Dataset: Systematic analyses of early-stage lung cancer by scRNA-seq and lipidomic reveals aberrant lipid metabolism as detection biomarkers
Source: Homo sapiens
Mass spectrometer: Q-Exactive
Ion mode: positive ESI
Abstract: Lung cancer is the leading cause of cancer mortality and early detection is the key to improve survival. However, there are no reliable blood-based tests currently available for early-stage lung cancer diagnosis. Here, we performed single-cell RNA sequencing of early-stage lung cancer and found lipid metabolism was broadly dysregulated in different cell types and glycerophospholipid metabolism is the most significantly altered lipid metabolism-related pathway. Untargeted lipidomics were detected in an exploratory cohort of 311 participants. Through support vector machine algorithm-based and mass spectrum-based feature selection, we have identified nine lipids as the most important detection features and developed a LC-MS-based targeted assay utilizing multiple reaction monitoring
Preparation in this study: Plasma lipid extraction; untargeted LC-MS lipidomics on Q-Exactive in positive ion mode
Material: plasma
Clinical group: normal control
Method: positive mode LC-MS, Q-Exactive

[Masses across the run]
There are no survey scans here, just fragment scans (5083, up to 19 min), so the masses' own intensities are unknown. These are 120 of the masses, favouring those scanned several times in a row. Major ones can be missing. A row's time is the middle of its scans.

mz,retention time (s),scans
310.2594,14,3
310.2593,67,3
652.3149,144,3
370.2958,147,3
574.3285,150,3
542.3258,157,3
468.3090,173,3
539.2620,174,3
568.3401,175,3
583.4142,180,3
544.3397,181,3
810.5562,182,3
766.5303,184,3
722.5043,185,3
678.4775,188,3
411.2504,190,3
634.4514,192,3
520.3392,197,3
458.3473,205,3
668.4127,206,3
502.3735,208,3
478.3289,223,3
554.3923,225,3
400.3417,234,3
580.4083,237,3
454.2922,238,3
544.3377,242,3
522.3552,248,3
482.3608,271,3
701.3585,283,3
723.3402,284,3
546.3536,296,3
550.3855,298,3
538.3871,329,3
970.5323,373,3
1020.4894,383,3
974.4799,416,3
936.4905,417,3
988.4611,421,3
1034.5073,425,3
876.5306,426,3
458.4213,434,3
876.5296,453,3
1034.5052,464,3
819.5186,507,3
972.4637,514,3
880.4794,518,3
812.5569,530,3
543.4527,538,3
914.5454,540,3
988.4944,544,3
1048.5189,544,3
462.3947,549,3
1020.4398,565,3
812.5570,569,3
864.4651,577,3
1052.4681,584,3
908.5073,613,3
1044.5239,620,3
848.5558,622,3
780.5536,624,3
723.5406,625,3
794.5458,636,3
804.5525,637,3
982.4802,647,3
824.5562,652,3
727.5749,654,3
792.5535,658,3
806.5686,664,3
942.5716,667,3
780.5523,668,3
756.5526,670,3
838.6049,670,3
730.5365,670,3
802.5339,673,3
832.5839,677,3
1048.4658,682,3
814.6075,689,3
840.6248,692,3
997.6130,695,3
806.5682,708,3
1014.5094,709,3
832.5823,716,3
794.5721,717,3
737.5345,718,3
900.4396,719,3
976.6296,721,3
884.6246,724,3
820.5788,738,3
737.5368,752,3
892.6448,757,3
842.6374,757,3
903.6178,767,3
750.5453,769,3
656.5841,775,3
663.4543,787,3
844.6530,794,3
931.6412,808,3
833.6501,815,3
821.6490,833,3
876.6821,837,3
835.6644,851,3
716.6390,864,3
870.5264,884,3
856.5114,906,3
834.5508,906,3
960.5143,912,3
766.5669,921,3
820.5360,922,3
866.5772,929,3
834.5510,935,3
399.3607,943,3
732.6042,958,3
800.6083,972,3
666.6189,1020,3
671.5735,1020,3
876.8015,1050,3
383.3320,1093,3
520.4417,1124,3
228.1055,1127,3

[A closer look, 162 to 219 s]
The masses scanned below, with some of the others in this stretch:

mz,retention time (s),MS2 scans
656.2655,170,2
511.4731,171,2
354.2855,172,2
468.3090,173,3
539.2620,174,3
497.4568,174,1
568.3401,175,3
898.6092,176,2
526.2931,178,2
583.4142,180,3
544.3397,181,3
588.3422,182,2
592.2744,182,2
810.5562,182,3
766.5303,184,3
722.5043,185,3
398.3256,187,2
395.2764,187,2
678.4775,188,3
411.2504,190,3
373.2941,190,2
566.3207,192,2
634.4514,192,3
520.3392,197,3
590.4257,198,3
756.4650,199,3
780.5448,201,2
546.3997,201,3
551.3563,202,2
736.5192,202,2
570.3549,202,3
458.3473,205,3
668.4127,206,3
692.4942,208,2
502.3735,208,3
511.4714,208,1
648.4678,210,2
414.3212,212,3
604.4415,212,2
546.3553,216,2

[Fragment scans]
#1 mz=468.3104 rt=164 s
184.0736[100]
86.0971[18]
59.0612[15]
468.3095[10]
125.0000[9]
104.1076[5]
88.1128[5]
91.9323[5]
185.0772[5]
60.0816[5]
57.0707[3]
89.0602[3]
Fragments are those of a lysophosphatidylcholine. Mass fits LPC 14:0, C22H46NO7P, as [M+H]+.
Fragment ions:
- 60.0816 C3H10N+
- 86.0971 C5H12N+
- 88.1128 C5H14N+
- 104.1076 C5H14NO+
- 125.0000 C2H6O4P+
- 468.3095 C22H47NO7P+ precursor

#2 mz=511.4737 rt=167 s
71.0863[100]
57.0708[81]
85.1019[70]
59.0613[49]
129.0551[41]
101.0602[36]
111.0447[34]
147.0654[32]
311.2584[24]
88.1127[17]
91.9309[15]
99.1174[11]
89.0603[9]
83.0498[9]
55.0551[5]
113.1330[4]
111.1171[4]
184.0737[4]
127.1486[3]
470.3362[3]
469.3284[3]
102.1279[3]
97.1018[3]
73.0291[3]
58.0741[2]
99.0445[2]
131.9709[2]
The ion is C32H63O4+. Class: Fatty Acyls.
Fragment ions:
- 55.0551 C4H7+
- 57.0708 C4H9+
- 71.0863 C5H11+
- 83.0498 C5H7O+
- 85.1019 C6H13+
- 99.1174 C7H15+
- 101.0602 C5H9O2+
- 111.0447 C6H7O2+
- 113.1330 C8H17+
- 129.0551 C6H9O3+
- 147.0654 C6H11O4+
- 311.2584 C19H35O3+

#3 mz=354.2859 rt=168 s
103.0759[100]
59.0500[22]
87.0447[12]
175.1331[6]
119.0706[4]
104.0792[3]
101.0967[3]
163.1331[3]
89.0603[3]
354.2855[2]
Likely formula C17H36O6 ([M+NH4]+, ion C17H40NO6+). Class: Organooxygen compounds.
Fragment ions:
- 59.0500 C3H7O+
- 87.0447 C4H7O2+
- 103.0759 C5H11O2+
- 175.1331 C9H19O3+
- 354.2855 C17H40NO6+ precursor
Possible structures for C17H36O6 [M+NH4]+ (probability):
- CCCCOCCOCCOCOCCOCCOCCCC 0.42
- none of these 0.58

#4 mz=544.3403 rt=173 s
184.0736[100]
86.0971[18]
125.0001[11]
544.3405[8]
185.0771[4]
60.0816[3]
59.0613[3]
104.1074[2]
Fragments are those of a lysophosphatidylcholine. Mass fits LPC 20:4, C28H50NO7P, as [M+H]+. The chain is known only by its carbons and double bonds.
Fragment ions:
- 86.0971 C5H12N+
- 125.0001 C2H6O4P+
- 544.3405 C28H51NO7P+ precursor

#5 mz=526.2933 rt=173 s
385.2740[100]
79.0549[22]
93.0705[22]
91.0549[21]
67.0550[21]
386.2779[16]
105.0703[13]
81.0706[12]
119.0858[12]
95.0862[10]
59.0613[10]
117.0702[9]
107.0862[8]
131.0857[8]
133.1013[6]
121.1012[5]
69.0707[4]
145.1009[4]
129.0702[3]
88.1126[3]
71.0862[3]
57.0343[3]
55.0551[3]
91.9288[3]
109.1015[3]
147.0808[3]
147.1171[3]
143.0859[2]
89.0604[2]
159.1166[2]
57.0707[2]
Lipid: LPE 22:6 (C27H44NO7P, [M+H]+). Double-bond position and branching are not determined.
Fragment ions:
- 67.0550 C5H7+
- 69.0707 C5H9+
- 79.0549 C6H7+
- 81.0706 C6H9+
- 91.0549 C7H7+
- 93.0705 C7H9+
- 95.0862 C7H11+
- 105.0703 C8H9+
- 107.0862 C8H11+
- 117.0702 C9H9+
- 119.0858 C9H11+
- 121.1012 C9H13+
- 131.0857 C10H11+
- 133.1013 C10H13+
- 145.1009 C11H13+

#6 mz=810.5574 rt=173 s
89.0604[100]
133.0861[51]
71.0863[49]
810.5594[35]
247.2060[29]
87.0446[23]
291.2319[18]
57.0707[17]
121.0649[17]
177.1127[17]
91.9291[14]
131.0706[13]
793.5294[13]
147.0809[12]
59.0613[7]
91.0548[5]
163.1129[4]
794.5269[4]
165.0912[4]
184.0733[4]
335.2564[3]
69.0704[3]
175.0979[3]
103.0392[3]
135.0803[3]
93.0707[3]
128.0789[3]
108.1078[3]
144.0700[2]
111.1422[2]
Likely formula C41H76O14 ([M+NH4]+, ion C41H80NO14+). Class: Phenol ethers.
Fragment ions:
- 57.0707 C4H9+
- 71.0863 C5H11+
- 87.0446 C4H7O2+
- 89.0604 C4H9O2+
- 91.0548 C7H7+
- 121.0649 C8H9O+
- 131.0706 C6H11O3+
- 133.0861 C6H13O3+
- 147.0809 C10H11O+
- 163.1129 C11H15O+
- 177.1127 C8H17O4+
- 247.2060 C17H27O+
- 291.2319 C19H31O2+
- 793.5294 C41H77O14+ loss of NH3
- 810.5594 C41H80NO14+ precursor
Possible structures for C41H76O14 [M+NH4]+ (probability):
- CCCCCCCCCc1ccc(OCCOCCOCCOCCOCCOCCOCCOCCOCCOCCOCCOCCOCCO)cc1 0.46
- CCCCCCC(C)(C)c1ccc(OCCOCCOCCOCCOCCOCCOCCOCCOCCOCCOCCOCCOCCO)cc1 0.07
- CCC(C)CCC(CC)c1ccc(OCCOCCOCCOCCOCCOCCOCCOCCOCCOCCOCCOCCOCCO)cc1 0.05
- CCCCCC(C)(CC)c1ccc(OCCOCCOCCOCCOCCOCCOCCOCCOCCOCCOCCOCCOCCO)cc1 0.04
- none of these 0.38

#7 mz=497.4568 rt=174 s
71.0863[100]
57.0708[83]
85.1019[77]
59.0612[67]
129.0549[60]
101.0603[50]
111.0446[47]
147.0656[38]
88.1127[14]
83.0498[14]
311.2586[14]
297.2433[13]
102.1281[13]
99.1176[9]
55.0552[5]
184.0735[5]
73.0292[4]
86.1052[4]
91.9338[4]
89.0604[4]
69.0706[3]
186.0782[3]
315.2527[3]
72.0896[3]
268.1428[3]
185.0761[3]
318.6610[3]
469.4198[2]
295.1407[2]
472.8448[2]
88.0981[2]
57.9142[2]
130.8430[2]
The ion is C31H61O4+. Class: Fatty Acyls.
Fragment ions:
- 55.0552 C4H7+
- 57.0708 C4H9+
- 71.0863 C5H11+
- 73.0292 C3H5O2+
- 83.0498 C5H7O+
- 85.1019 C6H13+
- 99.1176 C7H15+
- 101.0603 C5H9O2+
- 111.0446 C6H7O2+
- 129.0549 C6H9O3+
- 147.0656 C6H11O4+
- 297.2433 C18H33O3+
- 311.2586 C19H35O3+

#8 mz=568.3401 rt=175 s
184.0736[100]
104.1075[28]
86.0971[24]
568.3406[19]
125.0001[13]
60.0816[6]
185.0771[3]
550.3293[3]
Fragments are those of a lysophosphatidylcholine. Mass fits LPC 22:6, C30H50NO7P, as [M+H]+. The chain is known only by its carbons and double bonds.
Fragment ions:
- 60.0816 C3H10N+
- 86.0971 C5H12N+
- 104.1075 C5H14NO+
- 125.0001 C2H6O4P+
- 568.3406 C30H51NO7P+ precursor

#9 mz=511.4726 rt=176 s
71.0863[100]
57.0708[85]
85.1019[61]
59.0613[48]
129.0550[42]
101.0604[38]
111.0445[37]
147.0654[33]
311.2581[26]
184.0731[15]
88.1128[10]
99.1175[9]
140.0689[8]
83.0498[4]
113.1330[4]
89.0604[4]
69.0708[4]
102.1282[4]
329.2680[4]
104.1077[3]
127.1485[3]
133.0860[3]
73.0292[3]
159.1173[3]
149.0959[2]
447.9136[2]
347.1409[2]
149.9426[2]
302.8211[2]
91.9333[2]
The ion is C32H63O4+. Class: Fatty Acyls.
Fragment ions:
- 57.0708 C4H9+
- 69.0708 C5H9+
- 71.0863 C5H11+
- 83.0498 C5H7O+
- 85.1019 C6H13+
- 99.1175 C7H15+
- 101.0604 C5H9O2+
- 111.0445 C6H7O2+
- 113.1330 C8H17+
- 129.0550 C6H9O3+
- 147.0654 C6H11O4+
- 311.2581 C19H35O3+

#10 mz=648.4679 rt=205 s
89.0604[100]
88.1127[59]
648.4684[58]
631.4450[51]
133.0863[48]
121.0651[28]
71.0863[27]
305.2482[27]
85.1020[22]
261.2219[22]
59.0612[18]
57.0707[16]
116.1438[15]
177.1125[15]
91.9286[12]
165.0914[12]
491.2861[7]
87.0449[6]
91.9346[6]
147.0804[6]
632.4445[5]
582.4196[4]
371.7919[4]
The ion is C34H66NO10+. Class: Phenol ethers.
Fragment ions:
- 57.0707 C4H9+
- 71.0863 C5H11+
- 85.1020 C6H13+
- 87.0449 C4H7O2+
- 121.0651 C8H9O+
- 147.0804 C10H11O+
- 165.0914 C10H13O2+
- 261.2219 C18H29O+
- 305.2482 C20H33O2+
- 491.2861 C24H43O10+
- 631.4450 C34H63O10+ loss of NH3
- 632.4445 C33H62NO10+ loss of CH4
- 648.4684 C34H66NO10+ precursor

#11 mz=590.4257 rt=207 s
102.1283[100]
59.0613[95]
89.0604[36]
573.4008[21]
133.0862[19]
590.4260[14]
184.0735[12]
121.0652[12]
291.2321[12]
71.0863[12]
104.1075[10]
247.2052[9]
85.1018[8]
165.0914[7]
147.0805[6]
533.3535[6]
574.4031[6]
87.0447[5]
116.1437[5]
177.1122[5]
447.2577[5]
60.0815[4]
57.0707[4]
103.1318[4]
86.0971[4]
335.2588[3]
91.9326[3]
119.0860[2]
The ion is C31H60NO9+.
Fragment ions:
- 57.0707 C4H9+
- 71.0863 C5H11+
- 85.1018 C6H13+
- 87.0447 C4H7O2+
- 121.0652 C8H9O+
- 147.0805 C10H11O+
- 165.0914 C10H13O2+
- 247.2052 C17H27O+
- 291.2321 C19H31O2+
- 447.2577 C22H39O9+
- 573.4008 C31H57O9+ loss of NH3
- 590.4260 C31H60NO9+ precursor

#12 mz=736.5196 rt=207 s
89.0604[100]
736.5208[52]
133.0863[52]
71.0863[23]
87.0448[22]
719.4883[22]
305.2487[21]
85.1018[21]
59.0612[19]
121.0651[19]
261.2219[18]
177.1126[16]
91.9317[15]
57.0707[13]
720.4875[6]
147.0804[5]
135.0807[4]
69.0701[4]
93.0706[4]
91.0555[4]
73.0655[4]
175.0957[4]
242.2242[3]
Likely formula C38H70O12 ([M+NH4]+, ion C38H74NO12+). Class: Phenol ethers.
Fragment ions:
- 57.0707 C4H9+
- 69.0701 C5H9+
- 71.0863 C5H11+
- 85.1018 C6H13+
- 87.0448 C4H7O2+
- 89.0604 C4H9O2+
- 121.0651 C8H9O+
- 133.0863 C6H13O3+
- 135.0807 C9H11O+
- 147.0804 C10H11O+
- 177.1126 C8H17O4+
- 261.2219 C18H29O+
- 305.2487 C20H33O2+
- 720.4875 C37H70NO12+ loss of CH4
- 736.5208 C38H74NO12+ precursor
Possible structures for C38H70O12 [M+NH4]+ (probability):
- CCCCCCCCCCc1ccc(OCCOCCOCCOCCOCCOCCOCCOCCOCCOCCOCCO)cc1 (in silico) 0.16
- none of these 0.84

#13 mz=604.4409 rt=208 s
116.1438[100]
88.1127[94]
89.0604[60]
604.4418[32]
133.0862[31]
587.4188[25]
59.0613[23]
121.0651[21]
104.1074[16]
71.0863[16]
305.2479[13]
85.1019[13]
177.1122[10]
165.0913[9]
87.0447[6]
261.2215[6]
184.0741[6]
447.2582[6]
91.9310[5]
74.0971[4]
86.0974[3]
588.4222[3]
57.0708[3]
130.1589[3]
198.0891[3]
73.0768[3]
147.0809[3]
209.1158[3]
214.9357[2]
The ion is C32H62NO9+.
Fragment ions:
- 71.0863 C5H11+
- 85.1019 C6H13+
- 87.0447 C4H7O2+
- 121.0651 C8H9O+
- 165.0913 C10H13O2+
- 261.2215 C18H29O+
- 305.2479 C20H33O2+
- 447.2582 C22H39O9+
- 587.4188 C32H59O9+ loss of NH3
- 604.4418 C32H62NO9+ precursor

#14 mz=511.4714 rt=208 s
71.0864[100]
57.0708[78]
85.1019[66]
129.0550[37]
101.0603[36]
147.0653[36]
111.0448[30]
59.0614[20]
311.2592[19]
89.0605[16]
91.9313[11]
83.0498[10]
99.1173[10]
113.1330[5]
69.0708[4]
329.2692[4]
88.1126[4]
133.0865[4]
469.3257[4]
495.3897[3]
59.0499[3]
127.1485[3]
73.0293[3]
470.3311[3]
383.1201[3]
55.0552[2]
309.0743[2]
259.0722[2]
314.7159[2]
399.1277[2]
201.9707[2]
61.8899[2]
The ion is C32H63O4+. Class: Fatty Acyls.
Fragment ions:
- 57.0708 C4H9+
- 69.0708 C5H9+
- 71.0864 C5H11+
- 83.0498 C5H7O+
- 85.1019 C6H13+
- 99.1173 C7H15+
- 101.0603 C5H9O2+
- 111.0448 C6H7O2+
- 113.1330 C8H17+
- 129.0550 C6H9O3+
- 147.0653 C6H11O4+
- 311.2592 C19H35O3+
- 329.2692 C19H37O4+

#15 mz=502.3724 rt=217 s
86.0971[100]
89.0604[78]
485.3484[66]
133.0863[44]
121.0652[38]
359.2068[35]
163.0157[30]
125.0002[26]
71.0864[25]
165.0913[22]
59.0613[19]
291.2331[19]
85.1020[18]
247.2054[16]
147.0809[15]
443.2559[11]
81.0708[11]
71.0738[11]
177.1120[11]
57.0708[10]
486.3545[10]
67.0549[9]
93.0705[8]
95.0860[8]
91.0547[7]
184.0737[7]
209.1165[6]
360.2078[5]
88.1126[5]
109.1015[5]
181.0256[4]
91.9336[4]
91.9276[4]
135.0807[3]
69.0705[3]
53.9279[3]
The ion is C27H52NO7+.
Fragment ions:
- 57.0708 C4H9+
- 67.0549 C5H7+
- 71.0864 C5H11+
- 81.0708 C6H9+
- 85.1020 C6H13+
- 91.0547 C7H7+
- 93.0705 C7H9+
- 95.0860 C7H11+
- 109.1015 C8H13+
- 121.0652 C8H9O+
- 147.0809 C10H11O+
- 165.0913 C10H13O2+
- 247.2054 C17H27O+
- 359.2068 C18H31O7+
- 485.3484 C27H49O7+ loss of NH3

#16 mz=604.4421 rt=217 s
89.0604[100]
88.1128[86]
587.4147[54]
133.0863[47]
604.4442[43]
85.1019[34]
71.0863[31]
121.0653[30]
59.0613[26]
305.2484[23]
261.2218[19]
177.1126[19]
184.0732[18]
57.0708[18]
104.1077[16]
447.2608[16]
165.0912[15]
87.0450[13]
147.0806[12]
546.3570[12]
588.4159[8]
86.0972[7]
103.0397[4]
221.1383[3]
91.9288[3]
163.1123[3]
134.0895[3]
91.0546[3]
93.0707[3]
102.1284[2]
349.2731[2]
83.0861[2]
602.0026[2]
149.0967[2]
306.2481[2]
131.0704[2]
The ion is C32H62NO9+.
Fragment ions:
- 57.0708 C4H9+
- 71.0863 C5H11+
- 85.1019 C6H13+
- 87.0450 C4H7O2+
- 121.0653 C8H9O+
- 147.0806 C10H11O+
- 165.0912 C10H13O2+
- 261.2218 C18H29O+
- 305.2484 C20H33O2+
- 447.2608 C22H39O9+
- 587.4147 C32H59O9+ loss of NH3
- 604.4442 C32H62NO9+ precursor

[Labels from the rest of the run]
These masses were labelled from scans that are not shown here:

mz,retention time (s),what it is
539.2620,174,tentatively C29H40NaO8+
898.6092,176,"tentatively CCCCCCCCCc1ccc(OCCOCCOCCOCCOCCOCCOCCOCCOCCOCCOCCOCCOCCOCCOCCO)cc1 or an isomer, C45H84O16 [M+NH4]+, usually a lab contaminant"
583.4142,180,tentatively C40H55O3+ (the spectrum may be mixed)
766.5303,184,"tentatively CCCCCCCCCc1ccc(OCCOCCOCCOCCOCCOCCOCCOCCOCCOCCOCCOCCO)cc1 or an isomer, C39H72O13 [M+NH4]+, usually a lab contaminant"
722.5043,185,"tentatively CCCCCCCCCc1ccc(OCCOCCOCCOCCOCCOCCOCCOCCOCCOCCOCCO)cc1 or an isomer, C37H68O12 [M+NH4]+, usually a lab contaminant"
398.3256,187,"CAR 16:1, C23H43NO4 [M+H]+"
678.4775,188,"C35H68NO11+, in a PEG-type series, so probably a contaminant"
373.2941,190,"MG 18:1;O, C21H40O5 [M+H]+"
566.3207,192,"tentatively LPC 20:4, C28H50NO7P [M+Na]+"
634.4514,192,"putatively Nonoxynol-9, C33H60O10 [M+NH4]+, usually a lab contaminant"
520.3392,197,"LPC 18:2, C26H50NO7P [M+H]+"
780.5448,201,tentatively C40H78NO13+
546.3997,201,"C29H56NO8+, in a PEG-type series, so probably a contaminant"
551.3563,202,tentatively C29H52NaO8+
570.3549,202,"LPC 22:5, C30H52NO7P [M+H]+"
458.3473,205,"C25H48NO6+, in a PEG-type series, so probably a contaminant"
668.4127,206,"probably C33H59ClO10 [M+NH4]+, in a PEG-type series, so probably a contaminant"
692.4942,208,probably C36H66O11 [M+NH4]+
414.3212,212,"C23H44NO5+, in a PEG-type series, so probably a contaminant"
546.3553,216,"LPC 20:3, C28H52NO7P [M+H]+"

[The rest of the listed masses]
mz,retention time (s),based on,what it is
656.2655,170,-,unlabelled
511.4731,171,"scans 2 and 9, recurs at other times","C32H63O4+ (perhaps background, or a peak's tail)"
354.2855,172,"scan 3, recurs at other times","probably C17H36O6 [M+NH4]+ (perhaps background, or a peak's tail)"
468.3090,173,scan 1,"LPC 14:0, C22H46NO7P [M+H]+"
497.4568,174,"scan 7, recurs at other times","C31H61O4+ (perhaps background, or a peak's tail)"
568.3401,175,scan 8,"LPC 22:6, C30H50NO7P [M+H]+"
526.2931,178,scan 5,"LPE 22:6, C27H44NO7P [M+H]+"
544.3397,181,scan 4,"LPC 20:4, C28H50NO7P [M+H]+"
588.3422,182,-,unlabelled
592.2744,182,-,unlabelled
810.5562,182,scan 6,"probably C41H76O14 [M+NH4]+, in a PEG-type series, so probably a contaminant"
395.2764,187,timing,probably [M+Na]+ of the molecule that gives 373.2941 (MG 18:1;O)
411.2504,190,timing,probably [M+K]+ of the molecule that gives 373.2941 (MG 18:1;O)
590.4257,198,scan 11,"C31H60NO9+, in a PEG-type series, so probably a contaminant"
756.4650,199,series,"likely a PEG-type polymer or detergent, in a series with steps of C2H4O"
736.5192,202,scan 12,probably C38H70O12 [M+NH4]+
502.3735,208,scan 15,"C27H52NO7+, in a PEG-type series, so probably a contaminant"
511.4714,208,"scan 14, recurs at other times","C32H63O4+ (perhaps background, or a peak's tail)"
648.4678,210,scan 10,C34H66NO10+
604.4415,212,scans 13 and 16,C32H62NO9+

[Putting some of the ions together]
- At 190 s, 3 masses probably come from one molecule, MG 18:1;O (C21H40O5): 373.2941 [M+H]+, 395.2764 [M+Na]+ and 411.2504 [M+K]+.